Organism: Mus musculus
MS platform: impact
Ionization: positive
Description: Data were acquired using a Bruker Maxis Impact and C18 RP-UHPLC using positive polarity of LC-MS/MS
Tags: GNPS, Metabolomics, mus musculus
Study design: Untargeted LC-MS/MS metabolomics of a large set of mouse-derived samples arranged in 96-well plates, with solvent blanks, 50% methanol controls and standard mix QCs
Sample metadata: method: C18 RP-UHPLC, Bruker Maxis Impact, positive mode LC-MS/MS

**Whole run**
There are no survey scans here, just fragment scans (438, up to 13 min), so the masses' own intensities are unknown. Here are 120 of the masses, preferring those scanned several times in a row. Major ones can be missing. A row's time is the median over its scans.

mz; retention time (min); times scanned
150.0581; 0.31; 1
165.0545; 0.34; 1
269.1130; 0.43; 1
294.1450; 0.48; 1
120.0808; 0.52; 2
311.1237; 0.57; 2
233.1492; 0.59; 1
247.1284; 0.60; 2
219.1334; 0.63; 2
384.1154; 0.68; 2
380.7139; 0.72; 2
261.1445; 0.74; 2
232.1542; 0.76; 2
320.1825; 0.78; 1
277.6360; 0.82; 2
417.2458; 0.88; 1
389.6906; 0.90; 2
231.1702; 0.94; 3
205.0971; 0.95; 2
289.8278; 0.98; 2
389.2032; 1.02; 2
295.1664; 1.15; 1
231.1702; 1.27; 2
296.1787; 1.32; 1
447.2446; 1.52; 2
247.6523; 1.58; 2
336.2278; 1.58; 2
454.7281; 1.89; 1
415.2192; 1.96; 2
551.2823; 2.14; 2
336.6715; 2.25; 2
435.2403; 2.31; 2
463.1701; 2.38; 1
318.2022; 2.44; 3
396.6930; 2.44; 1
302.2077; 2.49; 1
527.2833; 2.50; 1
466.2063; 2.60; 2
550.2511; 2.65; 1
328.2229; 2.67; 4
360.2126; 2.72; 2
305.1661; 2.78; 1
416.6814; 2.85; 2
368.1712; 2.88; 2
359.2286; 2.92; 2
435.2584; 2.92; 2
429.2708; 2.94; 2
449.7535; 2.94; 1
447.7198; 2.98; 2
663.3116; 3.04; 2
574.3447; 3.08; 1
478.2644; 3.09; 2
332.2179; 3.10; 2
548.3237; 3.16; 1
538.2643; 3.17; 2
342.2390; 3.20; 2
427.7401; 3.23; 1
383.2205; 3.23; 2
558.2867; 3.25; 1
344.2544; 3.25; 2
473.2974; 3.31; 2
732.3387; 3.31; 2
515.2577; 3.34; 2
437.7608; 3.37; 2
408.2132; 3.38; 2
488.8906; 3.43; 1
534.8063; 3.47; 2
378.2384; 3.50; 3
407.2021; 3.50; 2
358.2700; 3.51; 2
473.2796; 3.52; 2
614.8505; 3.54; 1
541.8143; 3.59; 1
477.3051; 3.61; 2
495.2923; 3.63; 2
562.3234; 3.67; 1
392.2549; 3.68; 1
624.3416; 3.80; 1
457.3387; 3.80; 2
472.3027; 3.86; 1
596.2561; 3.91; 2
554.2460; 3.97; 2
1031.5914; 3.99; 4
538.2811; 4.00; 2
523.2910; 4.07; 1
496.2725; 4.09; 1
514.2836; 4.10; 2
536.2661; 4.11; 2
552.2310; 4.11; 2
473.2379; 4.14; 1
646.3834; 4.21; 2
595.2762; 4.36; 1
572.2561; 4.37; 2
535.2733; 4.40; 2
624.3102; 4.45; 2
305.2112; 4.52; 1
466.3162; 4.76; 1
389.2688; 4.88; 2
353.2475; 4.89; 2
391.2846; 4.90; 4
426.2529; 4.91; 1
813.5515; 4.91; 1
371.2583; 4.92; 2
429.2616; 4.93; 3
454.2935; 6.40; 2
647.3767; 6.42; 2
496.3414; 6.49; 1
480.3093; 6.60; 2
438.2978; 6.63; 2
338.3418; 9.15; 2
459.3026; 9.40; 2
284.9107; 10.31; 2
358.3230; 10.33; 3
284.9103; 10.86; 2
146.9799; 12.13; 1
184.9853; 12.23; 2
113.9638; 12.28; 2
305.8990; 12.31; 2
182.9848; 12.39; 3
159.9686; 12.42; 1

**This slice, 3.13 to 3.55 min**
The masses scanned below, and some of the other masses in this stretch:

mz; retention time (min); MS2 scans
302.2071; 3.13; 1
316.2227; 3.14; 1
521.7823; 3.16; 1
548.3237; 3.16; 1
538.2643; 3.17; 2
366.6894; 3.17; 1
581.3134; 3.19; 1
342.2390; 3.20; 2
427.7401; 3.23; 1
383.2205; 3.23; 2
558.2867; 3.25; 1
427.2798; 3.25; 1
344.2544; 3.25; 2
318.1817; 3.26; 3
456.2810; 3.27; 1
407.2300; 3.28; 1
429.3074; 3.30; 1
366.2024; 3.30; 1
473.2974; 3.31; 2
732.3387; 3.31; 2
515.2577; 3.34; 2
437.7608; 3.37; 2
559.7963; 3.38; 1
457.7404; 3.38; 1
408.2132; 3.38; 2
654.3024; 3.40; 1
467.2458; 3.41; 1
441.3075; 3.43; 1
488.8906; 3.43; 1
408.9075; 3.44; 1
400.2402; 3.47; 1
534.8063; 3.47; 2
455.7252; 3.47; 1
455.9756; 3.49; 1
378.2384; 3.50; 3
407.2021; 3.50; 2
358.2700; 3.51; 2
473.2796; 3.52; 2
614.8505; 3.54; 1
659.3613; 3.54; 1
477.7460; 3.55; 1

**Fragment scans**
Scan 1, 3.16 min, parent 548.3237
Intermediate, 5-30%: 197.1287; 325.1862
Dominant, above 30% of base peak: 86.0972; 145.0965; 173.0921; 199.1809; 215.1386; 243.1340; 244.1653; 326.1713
Fragments with one fitting formula: 173.0921 C7H13N2O3+. Formula: undetermined. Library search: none.

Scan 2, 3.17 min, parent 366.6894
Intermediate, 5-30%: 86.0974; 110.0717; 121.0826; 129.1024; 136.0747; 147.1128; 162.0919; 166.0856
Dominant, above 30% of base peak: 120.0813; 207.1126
Fragments with one fitting formula: 147.1128 C6H15N2O2+, 110.0717 C5H8N3+. Formula: undetermined. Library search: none.

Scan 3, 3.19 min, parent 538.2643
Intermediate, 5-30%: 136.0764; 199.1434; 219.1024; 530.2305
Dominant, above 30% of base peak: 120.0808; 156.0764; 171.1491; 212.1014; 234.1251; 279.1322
Fragments with one fitting formula: 171.1491 C9H19N2O+, 156.0764 C6H10N3O2+. Formula: undetermined. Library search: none.

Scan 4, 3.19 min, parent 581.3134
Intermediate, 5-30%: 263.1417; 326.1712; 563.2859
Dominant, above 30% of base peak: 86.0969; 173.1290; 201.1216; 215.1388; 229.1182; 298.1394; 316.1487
Fragments with one fitting formula: 173.1290 C8H17N2O2+, 86.0969 C5H12N+. Often a marker: 86.0969 (leucine or isoleucine immonium); isomers are possible. Tentative formulas, best first: C23H45N6O11+, score 0.22. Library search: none.

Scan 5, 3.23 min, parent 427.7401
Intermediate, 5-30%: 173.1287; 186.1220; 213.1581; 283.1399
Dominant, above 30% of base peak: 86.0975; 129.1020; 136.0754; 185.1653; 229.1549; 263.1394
Fragments with one fitting formula: 173.1287 C8H17N2O2+, 136.0754 C8H10NO+. Often a marker: 136.0754 (tyrosine immonium); isomers are possible. Formula: undetermined. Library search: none.

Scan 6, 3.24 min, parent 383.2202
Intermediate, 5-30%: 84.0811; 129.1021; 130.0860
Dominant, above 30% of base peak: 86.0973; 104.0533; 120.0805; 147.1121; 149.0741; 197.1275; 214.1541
Fragments with one fitting formula: 130.0860 C6H12NO2+, 84.0811 C5H10N+. Often a marker: 84.0811 (lysine or pipecolate immonium); isomers are possible. Formula: undetermined. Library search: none.

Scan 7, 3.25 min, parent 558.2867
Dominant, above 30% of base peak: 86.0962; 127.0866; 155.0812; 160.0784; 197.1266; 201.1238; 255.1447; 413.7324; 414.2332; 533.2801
Tentative composition C23H40N7O9+. The call may need more than this one scan. (p = 0.50).
Peak formulas, by exact mass:
- 533.2801 C21H39N7O9+•
- 414.2332 C18H32N5O6+
- 201.1238 C9H17N2O3+
- 197.1266 C8H15N5O+•
- 155.0812 C7H11N2O2+
- 127.0866 C6H11N2O+
- 86.0962 C5H12N+

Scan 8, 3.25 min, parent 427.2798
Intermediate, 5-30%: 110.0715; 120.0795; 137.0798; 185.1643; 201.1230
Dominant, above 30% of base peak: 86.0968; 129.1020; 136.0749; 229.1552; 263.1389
Fragments with one fitting formula: 110.0715 C5H8N3+, 86.0968 C5H12N+. Often a marker: 110.0715 (histidine immonium), 86.0968 (leucine or isoleucine immonium); isomers are possible. Formula: undetermined. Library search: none.

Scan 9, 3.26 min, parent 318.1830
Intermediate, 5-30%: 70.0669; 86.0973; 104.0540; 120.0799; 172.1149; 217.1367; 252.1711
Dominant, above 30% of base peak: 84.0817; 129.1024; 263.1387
Formula: undetermined. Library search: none.

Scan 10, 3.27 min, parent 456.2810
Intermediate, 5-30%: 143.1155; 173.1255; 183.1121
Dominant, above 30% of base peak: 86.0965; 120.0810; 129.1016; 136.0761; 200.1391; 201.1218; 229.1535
Ion C21H38N5O6+, likely [M+H]+ of C21H37N5O6; structure open. (p = 0.87).
Peak formulas, by exact mass:
- 200.1391 C9H18N3O2+
- 183.1121 C9H15N2O2+
- 136.0761 C8H10NO+
- 86.0965 C5H12N+

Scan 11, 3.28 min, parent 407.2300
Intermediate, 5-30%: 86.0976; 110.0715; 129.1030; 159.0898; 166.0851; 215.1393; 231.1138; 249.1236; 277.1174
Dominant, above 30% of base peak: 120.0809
Tentatively Gln-Leu-Phe, CC(C)CC(NC(=O)C(N)CCC(N)=O)C(=O)NC(Cc1ccccc1)C(=O)O or a related isomer (C20H30N4O5, [M+H]+). (p = 0.52). Class: Polypeptides.
Peak formulas, by exact mass:
- 277.1174 C14H17N2O4+
- 249.1236 C13H17N2O3+
- 215.1393 C10H19N2O3+
- 166.0851 C7H10N4O+•
- 110.0715 C5H8N3+

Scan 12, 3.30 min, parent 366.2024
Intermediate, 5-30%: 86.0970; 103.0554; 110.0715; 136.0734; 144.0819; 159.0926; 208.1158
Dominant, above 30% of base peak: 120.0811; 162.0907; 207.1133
Ion C18H28N3O5+, likely [M+H]+ of C18H27N3O5; structure open. (p = 0.97). Class: Polypeptides.
Peak formulas, by exact mass:
- 207.1133 C11H15N2O2+
- 162.0907 C10H12NO+
- 159.0926 C10H11N2+
- 110.0715 C5H8N3+
- 86.0970 C5H12N+
Chance of each structure for C18H27N3O5 [M+H]+:
- 0.23 Ser-Phe-Leu, CC(C)CC(NC(=O)C(Cc1ccccc1)NC(=O)C(N)CO)C(=O)O
- 0.15 Ser-Phe-Ile, CCC(C)C(NC(=O)C(Cc1ccccc1)NC(=O)C(N)CO)C(=O)O
- 0.62 not listed

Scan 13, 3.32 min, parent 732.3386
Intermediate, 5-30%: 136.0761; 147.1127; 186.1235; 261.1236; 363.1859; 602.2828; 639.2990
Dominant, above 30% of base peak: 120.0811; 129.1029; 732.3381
Fragments with one fitting formula: 147.1127 C6H15N2O2+, 136.0761 C8H10NO+. Formula: undetermined. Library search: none.

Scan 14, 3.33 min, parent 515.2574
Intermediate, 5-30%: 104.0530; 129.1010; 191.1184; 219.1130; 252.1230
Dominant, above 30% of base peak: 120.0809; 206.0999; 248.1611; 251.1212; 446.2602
Tentative formulas, best first: C28H39N2O5S+, score 0.34. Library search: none.

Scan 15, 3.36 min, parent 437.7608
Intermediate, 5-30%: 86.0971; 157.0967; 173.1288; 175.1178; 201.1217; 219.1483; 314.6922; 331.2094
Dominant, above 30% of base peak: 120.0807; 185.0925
Fragments with one fitting formula: 173.1288 C8H17N2O2+, 157.0967 C7H13N2O2+. Formula: undetermined. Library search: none.

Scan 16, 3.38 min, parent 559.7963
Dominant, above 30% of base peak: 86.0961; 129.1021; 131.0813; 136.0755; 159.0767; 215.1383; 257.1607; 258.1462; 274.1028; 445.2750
Fragments with one fitting formula: 159.0767 C6H11N2O3+, 136.0755 C8H10NO+, 131.0813 C5H11N2O2+, 86.0961 C5H12N+. Often a marker: 136.0755 (tyrosine immonium), 86.0961 (leucine or isoleucine immonium); isomers are possible. Formula: undetermined. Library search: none.

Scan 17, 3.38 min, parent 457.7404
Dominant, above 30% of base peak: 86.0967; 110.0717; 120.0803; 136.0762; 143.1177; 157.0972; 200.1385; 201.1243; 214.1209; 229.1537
Fragments with one fitting formula: 157.0972 C7H13N2O2+, 143.1177 C7H15N2O+, 136.0762 C8H10NO+, 86.0967 C5H12N+. Often a marker: 136.0762 (tyrosine immonium), 86.0967 (leucine or isoleucine immonium); isomers are possible. Formula: undetermined. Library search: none.

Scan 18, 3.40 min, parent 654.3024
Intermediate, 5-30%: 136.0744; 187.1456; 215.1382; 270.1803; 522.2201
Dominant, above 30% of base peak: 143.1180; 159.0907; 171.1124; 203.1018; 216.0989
Fragments with one fitting formula: 171.1124 C8H15N2O2+, 143.1180 C7H15N2O+. Formula: undetermined. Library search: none.

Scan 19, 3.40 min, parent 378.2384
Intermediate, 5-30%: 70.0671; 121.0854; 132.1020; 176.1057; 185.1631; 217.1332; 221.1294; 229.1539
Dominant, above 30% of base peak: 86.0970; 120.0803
Tentatively Ile-Phe-Val, CCC(C)C(N)C(=O)NC(Cc1ccccc1)C(=O)NC(C(=O)O)C(C)C or a related isomer (C20H31N3O4, [M+H]+). (p = 0.51).
Peak formulas, by exact mass:
- 229.1539 C11H21N2O3+
- 221.1294 C12H17N2O2+
- 217.1332 C13H17N2O+
- 132.1020 C6H14NO2+
- 86.0970 C5H12N+

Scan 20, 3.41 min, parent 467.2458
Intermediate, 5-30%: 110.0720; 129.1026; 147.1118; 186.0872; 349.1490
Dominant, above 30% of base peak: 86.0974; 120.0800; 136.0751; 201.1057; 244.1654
Formula: undetermined. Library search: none.

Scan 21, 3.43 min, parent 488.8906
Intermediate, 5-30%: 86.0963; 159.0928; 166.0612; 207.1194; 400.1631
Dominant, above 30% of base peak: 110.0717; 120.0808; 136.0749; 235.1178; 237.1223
Fragments with one fitting formula: 110.0717 C5H8N3+, 86.0963 C5H12N+. Often a marker: 110.0717 (histidine immonium), 86.0963 (leucine or isoleucine immonium); isomers are possible. Formula: undetermined. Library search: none.

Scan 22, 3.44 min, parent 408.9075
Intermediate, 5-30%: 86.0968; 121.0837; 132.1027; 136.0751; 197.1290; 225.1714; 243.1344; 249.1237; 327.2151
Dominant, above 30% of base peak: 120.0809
Fragments with one fitting formula: 86.0968 C5H12N+. Formula: undetermined. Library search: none.

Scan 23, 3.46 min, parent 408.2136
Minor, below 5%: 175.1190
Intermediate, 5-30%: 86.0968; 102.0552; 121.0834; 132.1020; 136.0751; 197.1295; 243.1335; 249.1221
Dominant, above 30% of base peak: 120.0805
Ion C20H30N3O6+, likely [M+H]+ of C20H29N3O6; structure open. This scan alone may not settle the call. (p = 0.79).
Peak formulas, by exact mass:
- 243.1335 C11H19N2O4+
- 136.0751 C8H10NO+
- 132.1020 C6H14NO2+
- 102.0552 C4H8NO2+
- 86.0968 C5H12N+
Chance of each structure for C20H29N3O6 [M+H]+:
- 0.19 Glu-Ile-Phe, CCC(C)C(NC(=O)C(N)CCC(=O)O)C(=O)NC(Cc1ccccc1)C(=O)O
- 0.06 Phe-Glu-Ile, CCC(C)C(NC(=O)C(CCC(=O)O)NC(=O)C(N)Cc1ccccc1)C(=O)O
- 0.04 Glu-Leu-Phe, CC(C)CC(NC(=O)C(N)CCC(=O)O)C(=O)NC(Cc1ccccc1)C(=O)O
- 0.03 Phe-Leu-Glu, CC(C)CC(NC(=O)C(N)Cc1ccccc1)C(=O)NC(CCC(=O)O)C(=O)O
- 0.03 Phe-Glu-Leu, CC(C)CC(NC(=O)C(CCC(=O)O)NC(=O)C(N)Cc1ccccc1)C(=O)O
- 0.65 not listed

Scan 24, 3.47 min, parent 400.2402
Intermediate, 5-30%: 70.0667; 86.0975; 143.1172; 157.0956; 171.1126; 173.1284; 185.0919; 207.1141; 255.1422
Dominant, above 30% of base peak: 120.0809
Fragments with one fitting formula: 173.1284 C8H17N2O2+, 171.1126 C8H15N2O2+. Formula: undetermined. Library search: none.

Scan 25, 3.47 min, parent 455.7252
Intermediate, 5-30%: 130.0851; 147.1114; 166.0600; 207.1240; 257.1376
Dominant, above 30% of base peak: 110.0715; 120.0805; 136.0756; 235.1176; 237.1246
Fragments with one fitting formula: 136.0756 C8H10NO+, 110.0715 C5H8N3+. Often a marker: 136.0756 (tyrosine immonium), 110.0715 (histidine immonium); isomers are possible. Formula: undetermined. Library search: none.

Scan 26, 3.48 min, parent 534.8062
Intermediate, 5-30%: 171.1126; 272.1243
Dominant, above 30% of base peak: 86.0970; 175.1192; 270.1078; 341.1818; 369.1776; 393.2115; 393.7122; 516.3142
Fragments with one fitting formula: 171.1126 C8H15N2O2+. Formula: undetermined. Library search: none.

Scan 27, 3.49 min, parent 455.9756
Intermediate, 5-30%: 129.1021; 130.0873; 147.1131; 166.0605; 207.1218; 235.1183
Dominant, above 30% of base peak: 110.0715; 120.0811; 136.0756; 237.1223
Fragments with one fitting formula: 166.0605 C7H8N3O2+, 147.1131 C6H15N2O2+, 136.0756 C8H10NO+, 110.0715 C5H8N3+. Often a marker: 136.0756 (tyrosine immonium), 110.0715 (histidine immonium); isomers are possible. Formula: undetermined. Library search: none.

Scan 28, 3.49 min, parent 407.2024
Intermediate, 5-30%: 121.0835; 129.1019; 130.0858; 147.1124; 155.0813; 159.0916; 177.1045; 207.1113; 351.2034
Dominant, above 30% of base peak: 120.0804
Fragments with one fitting formula: 159.0916 C10H11N2+, 155.0813 C7H11N2O2+, 147.1124 C6H15N2O2+, 130.0858 C6H12NO2+. Formula: undetermined. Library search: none.

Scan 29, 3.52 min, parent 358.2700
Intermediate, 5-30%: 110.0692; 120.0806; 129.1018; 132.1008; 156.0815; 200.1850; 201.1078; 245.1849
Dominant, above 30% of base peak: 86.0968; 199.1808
Ion C18H36N3O4+, likely [M+H]+ of C18H35N3O4; structure open. (p = 0.97).
Peak formulas, by exact mass:
- 245.1849 C12H25N2O3+
- 199.1808 C11H23N2O+
- 156.0815 C11H10N+
- 86.0968 C5H12N+
Chance of each structure for C18H35N3O4 [M+H]+:
- 0.13 Leu-leu-leu, CC(C)CC(N)C(=O)NC(CC(C)C)C(=O)NC(CC(C)C)C(=O)O
- 0.04 Leu-Leu-Ile, CCC(C)C(NC(=O)C(CC(C)C)NC(=O)C(N)CC(C)C)C(=O)O
- 0.03 Ile-Ile-Ile, CCC(C)C(N)C(=O)NC(C(=O)NC(C(=O)O)C(C)CC)C(C)CC
- 0.80 not listed

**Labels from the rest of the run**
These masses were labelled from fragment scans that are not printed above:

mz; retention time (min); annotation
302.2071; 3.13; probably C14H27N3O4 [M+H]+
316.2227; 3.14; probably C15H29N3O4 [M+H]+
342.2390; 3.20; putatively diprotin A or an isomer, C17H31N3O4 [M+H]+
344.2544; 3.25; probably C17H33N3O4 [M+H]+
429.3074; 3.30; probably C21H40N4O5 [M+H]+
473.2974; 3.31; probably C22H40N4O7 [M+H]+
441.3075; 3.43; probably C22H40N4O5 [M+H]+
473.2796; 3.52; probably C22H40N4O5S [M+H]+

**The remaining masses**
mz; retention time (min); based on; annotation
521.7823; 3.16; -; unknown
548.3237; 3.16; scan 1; unknown
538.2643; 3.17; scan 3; unknown
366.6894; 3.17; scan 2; unknown
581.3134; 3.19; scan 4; unknown
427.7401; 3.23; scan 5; unknown
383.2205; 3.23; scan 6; unknown
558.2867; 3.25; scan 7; tentatively C23H40N7O9+
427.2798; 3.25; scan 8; unknown
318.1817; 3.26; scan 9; unknown
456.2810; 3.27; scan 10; probably C21H37N5O6 [M+H]+
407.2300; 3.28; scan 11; tentatively Gln-Leu-Phe or an isomer, C20H30N4O5 [M+H]+
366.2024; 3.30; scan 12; probably C18H27N3O5 [M+H]+
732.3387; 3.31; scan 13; unknown
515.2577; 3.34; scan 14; unknown
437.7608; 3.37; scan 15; unknown
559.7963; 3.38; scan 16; unknown
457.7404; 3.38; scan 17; unknown
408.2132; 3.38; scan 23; probably C20H29N3O6 [M+H]+
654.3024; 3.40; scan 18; unknown
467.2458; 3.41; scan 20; unknown
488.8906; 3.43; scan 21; unknown
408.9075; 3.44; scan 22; unknown
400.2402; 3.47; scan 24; unknown
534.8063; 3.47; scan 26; unknown
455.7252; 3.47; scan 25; unknown
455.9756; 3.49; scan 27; unknown
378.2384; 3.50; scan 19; tentatively Ile-Phe-Val or an isomer, C20H31N3O4 [M+H]+
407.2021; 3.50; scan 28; unknown
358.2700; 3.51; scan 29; probably C18H35N3O4 [M+H]+
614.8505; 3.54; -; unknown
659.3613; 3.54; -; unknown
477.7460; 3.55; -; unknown